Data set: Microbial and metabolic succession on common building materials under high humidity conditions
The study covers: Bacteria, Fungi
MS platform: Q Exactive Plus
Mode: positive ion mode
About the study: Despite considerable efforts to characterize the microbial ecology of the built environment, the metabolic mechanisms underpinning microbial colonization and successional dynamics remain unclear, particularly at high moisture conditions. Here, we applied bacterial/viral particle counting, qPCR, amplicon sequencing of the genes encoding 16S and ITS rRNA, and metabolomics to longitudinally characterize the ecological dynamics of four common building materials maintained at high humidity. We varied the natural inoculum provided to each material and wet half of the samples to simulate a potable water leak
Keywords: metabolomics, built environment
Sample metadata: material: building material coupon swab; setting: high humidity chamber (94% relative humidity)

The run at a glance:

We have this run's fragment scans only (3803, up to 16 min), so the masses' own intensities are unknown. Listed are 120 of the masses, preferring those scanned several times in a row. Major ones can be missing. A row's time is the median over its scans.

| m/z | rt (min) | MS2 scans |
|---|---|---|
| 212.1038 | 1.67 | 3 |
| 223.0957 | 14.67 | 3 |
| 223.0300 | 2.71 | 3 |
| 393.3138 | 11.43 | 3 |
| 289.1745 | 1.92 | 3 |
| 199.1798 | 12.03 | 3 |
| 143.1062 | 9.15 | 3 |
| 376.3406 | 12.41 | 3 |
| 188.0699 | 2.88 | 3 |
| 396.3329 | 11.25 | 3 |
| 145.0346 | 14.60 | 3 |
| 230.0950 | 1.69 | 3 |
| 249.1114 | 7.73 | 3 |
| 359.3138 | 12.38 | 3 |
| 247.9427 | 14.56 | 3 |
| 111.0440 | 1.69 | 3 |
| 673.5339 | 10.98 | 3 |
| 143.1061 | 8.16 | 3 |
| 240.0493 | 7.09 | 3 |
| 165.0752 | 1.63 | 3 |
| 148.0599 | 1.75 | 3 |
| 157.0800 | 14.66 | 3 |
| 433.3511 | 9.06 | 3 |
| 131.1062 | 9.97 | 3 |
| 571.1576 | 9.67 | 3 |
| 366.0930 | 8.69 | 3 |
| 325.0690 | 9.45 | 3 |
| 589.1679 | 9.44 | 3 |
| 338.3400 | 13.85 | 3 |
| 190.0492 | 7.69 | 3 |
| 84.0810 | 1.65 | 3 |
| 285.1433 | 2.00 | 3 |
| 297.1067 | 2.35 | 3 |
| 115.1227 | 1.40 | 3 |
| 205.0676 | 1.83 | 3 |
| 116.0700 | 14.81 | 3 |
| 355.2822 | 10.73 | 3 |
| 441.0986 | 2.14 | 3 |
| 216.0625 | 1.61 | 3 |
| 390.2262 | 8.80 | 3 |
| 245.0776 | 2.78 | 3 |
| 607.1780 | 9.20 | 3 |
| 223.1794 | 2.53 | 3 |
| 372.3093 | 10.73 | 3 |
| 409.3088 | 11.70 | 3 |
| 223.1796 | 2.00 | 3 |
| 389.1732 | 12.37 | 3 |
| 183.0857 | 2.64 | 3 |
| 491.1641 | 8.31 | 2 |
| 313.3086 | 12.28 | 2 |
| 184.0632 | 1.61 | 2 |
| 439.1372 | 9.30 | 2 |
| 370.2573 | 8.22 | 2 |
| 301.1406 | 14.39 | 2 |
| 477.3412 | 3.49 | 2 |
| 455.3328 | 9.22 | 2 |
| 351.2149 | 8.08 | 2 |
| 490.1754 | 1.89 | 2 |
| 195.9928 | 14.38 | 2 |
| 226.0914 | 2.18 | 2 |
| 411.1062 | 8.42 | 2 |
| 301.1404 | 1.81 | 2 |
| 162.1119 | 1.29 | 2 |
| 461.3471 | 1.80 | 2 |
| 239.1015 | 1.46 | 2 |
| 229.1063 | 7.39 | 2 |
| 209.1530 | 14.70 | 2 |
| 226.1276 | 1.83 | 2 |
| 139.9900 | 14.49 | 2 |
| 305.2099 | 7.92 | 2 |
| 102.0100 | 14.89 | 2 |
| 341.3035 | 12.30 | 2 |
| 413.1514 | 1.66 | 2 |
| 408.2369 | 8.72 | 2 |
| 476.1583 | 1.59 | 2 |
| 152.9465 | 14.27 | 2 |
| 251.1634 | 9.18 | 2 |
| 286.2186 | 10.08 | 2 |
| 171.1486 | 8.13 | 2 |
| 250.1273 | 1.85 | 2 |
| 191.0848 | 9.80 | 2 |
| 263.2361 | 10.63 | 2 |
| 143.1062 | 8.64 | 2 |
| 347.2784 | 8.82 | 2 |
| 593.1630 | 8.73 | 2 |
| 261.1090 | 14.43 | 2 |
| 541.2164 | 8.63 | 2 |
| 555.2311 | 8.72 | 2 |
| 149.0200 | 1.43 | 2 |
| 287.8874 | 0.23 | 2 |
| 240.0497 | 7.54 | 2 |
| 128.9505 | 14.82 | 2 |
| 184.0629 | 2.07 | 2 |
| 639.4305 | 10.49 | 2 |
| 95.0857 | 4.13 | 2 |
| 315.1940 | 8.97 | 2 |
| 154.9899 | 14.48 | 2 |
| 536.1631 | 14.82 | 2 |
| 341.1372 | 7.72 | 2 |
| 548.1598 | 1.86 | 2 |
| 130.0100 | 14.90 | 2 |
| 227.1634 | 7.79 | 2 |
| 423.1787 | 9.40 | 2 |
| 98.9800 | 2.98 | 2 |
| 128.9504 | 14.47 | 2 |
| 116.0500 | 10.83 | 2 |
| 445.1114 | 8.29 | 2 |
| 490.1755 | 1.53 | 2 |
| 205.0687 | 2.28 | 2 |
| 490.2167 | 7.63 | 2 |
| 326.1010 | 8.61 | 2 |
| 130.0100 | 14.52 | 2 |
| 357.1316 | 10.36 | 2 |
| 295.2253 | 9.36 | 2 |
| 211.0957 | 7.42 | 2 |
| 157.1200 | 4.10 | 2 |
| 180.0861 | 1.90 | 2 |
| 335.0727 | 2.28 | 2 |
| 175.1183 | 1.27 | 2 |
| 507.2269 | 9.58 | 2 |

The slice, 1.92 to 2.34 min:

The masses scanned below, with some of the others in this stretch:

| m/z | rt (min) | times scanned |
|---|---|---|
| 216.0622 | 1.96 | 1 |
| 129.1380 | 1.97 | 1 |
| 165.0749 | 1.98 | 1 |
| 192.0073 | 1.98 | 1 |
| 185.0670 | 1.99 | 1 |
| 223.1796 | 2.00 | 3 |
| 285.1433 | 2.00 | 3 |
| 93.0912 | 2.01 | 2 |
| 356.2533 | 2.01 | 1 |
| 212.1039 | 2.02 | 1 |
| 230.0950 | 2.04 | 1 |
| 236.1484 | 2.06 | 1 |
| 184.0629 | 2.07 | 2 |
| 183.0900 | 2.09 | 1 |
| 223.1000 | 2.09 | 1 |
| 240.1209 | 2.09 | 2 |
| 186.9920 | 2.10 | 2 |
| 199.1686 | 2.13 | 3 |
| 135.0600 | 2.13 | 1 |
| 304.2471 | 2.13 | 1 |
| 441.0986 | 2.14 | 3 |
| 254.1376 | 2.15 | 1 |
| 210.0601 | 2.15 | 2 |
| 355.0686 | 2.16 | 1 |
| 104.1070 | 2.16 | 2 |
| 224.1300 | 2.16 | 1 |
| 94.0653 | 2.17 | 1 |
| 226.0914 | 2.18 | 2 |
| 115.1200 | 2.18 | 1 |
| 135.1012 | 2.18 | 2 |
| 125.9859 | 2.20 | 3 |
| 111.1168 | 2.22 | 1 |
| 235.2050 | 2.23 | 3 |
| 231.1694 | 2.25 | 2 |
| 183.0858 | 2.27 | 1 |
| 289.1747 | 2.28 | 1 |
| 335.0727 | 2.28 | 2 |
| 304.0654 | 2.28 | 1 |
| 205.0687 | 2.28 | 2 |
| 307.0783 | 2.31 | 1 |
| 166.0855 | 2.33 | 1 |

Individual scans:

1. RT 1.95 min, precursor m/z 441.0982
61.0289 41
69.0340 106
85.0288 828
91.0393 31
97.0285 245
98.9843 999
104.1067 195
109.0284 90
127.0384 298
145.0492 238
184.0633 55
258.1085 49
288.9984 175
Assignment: C12H26O15P+; most likely C12H25O15P as [M+H]+. No structure assigned. Estimated probability 0.84.
Fragment ions: 145.0492 C6H9O4+; 127.0384 C6H7O3+; 109.0284 C6H5O2+; 98.9843 H4O4P+; 97.0285 C5H5O2+; 85.0288 C4H5O2+; 69.0340 C4H5O+; 61.0289 C2H5O2+

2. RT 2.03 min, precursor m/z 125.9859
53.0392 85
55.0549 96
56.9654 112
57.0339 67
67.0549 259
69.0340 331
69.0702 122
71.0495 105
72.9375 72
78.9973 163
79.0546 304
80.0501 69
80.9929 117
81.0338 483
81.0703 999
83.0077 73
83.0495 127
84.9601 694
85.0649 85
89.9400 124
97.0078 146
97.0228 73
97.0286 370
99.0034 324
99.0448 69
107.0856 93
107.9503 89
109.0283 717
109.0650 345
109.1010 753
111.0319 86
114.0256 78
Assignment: Not annotated.

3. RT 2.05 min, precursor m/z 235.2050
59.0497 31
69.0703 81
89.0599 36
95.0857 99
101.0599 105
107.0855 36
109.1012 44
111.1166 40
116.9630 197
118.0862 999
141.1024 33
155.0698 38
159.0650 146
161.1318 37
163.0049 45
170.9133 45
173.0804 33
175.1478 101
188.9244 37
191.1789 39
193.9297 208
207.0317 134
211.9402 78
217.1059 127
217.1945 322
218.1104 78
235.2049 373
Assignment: Best ion formula, uncertain: C16H27O+. Some main peaks are unassigned, so the spectrum may be mixed.

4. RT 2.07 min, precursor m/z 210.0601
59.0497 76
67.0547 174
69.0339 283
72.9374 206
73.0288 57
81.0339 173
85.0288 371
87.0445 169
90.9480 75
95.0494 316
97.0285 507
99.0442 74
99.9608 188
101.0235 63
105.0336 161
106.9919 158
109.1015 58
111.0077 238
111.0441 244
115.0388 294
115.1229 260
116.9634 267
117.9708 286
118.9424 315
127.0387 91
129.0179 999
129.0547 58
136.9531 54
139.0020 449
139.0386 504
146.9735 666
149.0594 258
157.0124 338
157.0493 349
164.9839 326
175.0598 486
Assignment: Best ion formula, uncertain: C6H12NO7+.

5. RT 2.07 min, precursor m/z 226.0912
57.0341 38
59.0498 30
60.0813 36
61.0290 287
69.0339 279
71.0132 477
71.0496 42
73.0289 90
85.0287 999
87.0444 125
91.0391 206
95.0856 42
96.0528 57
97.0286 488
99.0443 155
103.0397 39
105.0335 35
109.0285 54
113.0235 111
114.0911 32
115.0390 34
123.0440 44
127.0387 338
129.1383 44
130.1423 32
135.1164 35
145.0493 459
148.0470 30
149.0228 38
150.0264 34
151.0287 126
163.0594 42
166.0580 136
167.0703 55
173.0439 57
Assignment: C7H16NO7+; most likely C7H12O7 as [M+NH4]+. No structure assigned. Estimated probability 0.95.
Possible structures for C7H12O7 [M+NH4]+ (probability): O=COC1OC(C(O)CO)C(O)C1O, p=7%; [3,4,5-trihydroxy-6-(hydroxymethyl)oxan-2-yl] formate, O=COC1OC(CO)C(O)C(O)C1O (in silico), p=5%; (3,4,5-trihydroxy-6-methoxyoxan-2-yl) formate, COC1OC(OC=O)C(O)C(O)C1O, p=4%; something else, p=84%
Fragment ions: 173.0439 C7H9O5+ (2 H2O + NH3 lost); 163.0594 C6H11O5+ (CH5NO2 lost); 145.0493 C6H9O4+; 127.0387 C6H7O3+; 113.0235 C5H5O3+; 109.0285 C6H5O2+; 99.0443 C5H7O2+; 97.0286 C5H5O2+; 91.0391 C3H7O3+; 87.0444 C4H7O2+; 85.0287 C4H5O2+; 73.0289 C3H5O2+; 71.0496 C4H7O+; 71.0132 C3H3O2+; 69.0339 C4H5O+; 61.0290 C2H5O2+

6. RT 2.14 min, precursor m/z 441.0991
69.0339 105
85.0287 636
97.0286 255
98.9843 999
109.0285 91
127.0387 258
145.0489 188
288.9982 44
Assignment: C12H26O15P+; most likely C12H25O15P as [M+H]+. No structure assigned. Estimated probability 0.85.
Fragment ions: 145.0489 C6H9O4+; 127.0387 C6H7O3+; 109.0285 C6H5O2+; 98.9843 H4O4P+; 97.0286 C5H5O2+; 85.0287 C4H5O2+; 69.0339 C4H5O+

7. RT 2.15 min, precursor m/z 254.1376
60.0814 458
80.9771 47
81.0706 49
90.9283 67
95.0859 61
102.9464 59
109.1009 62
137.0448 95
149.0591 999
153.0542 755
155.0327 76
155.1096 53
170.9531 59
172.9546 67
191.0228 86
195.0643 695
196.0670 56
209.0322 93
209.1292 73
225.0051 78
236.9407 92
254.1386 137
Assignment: Composition C13H20NO4+; not identified further. Estimated probability 0.99. Likely class: Carboxylic acids and derivatives.
Fragment ions: 254.1386 C13H20NO4+ (precursor); 195.0643 C10H11O4+ (C3H9N lost); 153.0542 C8H9O3+; 149.0591 C9H9O2+; 109.1009 C8H13+; 95.0859 C7H11+; 81.0706 C6H9+; 60.0814 C3H10N+

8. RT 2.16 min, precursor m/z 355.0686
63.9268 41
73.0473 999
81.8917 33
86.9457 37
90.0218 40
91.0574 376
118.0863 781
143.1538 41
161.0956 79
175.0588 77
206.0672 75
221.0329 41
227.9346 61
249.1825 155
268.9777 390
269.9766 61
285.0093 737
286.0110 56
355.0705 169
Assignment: Reads as siloxane background ion. Estimated probability 0.95.

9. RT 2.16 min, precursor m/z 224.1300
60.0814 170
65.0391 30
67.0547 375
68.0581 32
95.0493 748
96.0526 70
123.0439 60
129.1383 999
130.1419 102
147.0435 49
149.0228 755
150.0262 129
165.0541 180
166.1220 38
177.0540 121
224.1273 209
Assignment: Small ions: 95.0493 C6H7O+, 67.0547 C5H7+, 60.0814 C3H10N+.

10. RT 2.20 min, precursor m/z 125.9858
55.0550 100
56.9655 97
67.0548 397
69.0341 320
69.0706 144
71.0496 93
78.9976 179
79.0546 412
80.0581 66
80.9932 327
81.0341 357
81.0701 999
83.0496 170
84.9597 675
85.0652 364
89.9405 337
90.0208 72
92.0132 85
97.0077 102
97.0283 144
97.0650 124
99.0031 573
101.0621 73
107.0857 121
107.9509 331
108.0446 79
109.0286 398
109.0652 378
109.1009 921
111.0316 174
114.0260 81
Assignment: Unknown.

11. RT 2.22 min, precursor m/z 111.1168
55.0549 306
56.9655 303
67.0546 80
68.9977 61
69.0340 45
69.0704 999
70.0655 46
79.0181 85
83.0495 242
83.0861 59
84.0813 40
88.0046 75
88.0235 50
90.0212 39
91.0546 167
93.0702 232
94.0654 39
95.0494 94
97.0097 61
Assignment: Best ion formula, uncertain: C8H15+. Estimated probability 0.82.
Fragment ions: 83.0861 C6H11+ (C2H4 lost); 69.0704 C5H9+ (C3H6 lost); 67.0546 C5H7+ (C3H8 lost); 55.0549 C4H7+ (C4H8 lost)

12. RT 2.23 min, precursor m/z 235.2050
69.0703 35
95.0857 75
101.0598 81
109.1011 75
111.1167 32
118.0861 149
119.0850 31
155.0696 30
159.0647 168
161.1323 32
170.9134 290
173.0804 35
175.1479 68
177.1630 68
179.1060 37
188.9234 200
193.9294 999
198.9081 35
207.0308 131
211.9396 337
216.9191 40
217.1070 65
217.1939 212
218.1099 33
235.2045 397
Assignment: Best ion formula, uncertain: C16H27O+. This scan alone may not settle the call. Some main peaks are unassigned, so the spectrum may be mixed.

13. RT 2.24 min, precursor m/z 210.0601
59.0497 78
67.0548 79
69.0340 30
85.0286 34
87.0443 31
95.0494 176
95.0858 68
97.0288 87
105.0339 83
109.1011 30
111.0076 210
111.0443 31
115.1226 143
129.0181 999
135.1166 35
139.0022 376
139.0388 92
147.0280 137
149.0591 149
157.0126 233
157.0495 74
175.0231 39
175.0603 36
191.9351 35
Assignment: [M+NH4]+ of C6H8O7, probably Citric acid, O=C(O)CC(O)(CC(=O)O)C(=O)O. Estimated probability 0.81. Likely class: Carboxylic acids and derivatives.
Possible structures for C6H8O7 [M+NH4]+ (probability): Citric acid, O=C(O)CC(O)(CC(=O)O)C(=O)O, p=81%; something else, p=19%
Fragment ions: 157.0126 C6H5O5+ (2 H2O + NH3 lost); 147.0280 C5H7O5+ (CH5NO2 lost); 129.0181 C5H5O4+; 111.0076 C5H3O3+; 97.0288 C5H5O2+; 67.0548 C5H7+; 59.0497 C3H7O+

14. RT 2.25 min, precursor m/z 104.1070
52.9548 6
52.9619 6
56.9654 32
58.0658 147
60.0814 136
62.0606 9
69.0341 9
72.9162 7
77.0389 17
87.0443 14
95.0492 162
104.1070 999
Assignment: Best ion formula, uncertain: C5H14NO+. Estimated probability 0.73. Likely class: Organonitrogen compounds.
Fragment ions: 104.1070 C5H14NO+ (precursor); 62.0606 C2H8NO+ (C3H6 lost); 60.0814 C3H10N+ (C2H4O lost); 58.0658 C3H8N+ (C2H6O lost)

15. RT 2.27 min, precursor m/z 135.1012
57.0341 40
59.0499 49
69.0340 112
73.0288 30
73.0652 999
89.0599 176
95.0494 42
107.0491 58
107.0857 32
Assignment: [M+H]+ of C6H14O3, probably 2-(2-Ethoxyethoxy)ethanol, CCOCCOCCO. Estimated probability 0.77. Likely class: Organooxygen compounds.
Possible structures for C6H14O3 [M+H]+ (probability): 2-(2-Ethoxyethoxy)ethanol, CCOCCOCCO, p=77%; something else, p=23%
Fragment ions: 89.0599 C4H9O2+ (C2H6O lost); 73.0652 C4H9O+ (piece *CCOCC); 69.0340 C4H5O+; 59.0499 C3H7O+ (C3H8O2 lost); 57.0341 C3H5O+

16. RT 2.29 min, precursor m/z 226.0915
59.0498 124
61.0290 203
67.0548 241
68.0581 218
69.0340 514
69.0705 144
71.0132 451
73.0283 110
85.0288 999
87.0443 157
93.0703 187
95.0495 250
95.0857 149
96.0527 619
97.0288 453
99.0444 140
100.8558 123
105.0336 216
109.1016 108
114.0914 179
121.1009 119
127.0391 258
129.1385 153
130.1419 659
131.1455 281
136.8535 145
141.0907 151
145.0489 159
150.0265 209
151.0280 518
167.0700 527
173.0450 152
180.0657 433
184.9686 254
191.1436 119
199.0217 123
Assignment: Best ion formula, uncertain: C7H16NO7+. The call may need more than this one scan.

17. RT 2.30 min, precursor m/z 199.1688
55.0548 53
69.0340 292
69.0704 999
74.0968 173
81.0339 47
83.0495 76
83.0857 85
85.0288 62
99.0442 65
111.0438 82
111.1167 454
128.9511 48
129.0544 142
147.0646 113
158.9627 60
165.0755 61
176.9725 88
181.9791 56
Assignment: C12H23O2+; most likely C12H22O2 as [M+H]+. No structure assigned. Estimated probability 0.85.
Fragment ions: 111.1167 C8H15+ (C4H8O2 lost); 99.0442 C5H7O2+; 85.0288 C4H5O2+; 83.0857 C6H11+; 83.0495 C5H7O+; 81.0339 C5H5O+; 69.0704 C5H9+; 69.0340 C4H5O+; 55.0548 C4H7+

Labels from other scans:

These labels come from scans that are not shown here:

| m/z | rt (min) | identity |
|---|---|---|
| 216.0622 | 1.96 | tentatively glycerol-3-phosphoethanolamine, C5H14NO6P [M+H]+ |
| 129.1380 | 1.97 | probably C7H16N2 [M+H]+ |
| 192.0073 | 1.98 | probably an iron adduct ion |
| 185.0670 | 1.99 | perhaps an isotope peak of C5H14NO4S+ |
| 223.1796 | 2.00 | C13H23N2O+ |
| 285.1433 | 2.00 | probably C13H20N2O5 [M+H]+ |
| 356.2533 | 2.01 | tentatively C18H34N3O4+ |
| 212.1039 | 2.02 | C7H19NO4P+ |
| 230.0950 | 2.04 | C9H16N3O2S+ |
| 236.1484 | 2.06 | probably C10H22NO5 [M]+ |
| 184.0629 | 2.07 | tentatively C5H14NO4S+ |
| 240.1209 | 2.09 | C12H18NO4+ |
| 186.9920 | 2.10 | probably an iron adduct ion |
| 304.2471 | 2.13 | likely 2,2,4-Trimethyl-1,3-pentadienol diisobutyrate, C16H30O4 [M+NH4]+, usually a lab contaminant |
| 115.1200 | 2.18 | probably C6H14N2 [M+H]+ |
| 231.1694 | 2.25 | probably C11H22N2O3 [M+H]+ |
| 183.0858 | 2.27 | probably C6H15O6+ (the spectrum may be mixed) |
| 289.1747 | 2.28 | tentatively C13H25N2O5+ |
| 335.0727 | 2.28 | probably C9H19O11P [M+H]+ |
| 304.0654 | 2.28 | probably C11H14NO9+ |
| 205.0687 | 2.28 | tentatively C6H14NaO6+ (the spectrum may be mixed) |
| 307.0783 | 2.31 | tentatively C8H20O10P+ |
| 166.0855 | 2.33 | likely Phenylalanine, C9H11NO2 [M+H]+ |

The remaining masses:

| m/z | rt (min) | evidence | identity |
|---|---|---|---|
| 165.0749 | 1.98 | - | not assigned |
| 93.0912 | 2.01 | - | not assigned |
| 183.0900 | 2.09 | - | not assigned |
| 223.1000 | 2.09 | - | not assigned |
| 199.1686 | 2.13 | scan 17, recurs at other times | probably C12H22O2 [M+H]+ (perhaps background, or a peak's tail) |
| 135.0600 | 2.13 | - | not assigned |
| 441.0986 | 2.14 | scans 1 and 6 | probably C12H25O15P [M+H]+ |
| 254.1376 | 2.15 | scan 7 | C13H20NO4+ |
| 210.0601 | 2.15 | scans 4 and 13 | likely Citric acid, C6H8O7 [M+NH4]+ |
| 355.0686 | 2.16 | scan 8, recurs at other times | probably a siloxane background ion (perhaps background, or a peak's tail) |
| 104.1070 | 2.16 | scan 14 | tentatively C5H14NO+ |
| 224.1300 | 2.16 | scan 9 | not assigned |
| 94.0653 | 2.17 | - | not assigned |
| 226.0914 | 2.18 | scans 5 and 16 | probably C7H12O7 [M+NH4]+ |
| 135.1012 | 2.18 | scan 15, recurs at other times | likely 2-(2-Ethoxyethoxy)ethanol, C6H14O3 [M+H]+, usually a lab contaminant (perhaps background, or a peak's tail) |
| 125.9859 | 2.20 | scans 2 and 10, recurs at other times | not assigned (perhaps background, or a peak's tail) |
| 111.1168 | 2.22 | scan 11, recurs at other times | tentatively C8H15+ (perhaps background, or a peak's tail) |
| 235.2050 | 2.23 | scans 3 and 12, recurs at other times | tentatively C16H27O+ (the spectrum may be mixed) (perhaps background, or a peak's tail) |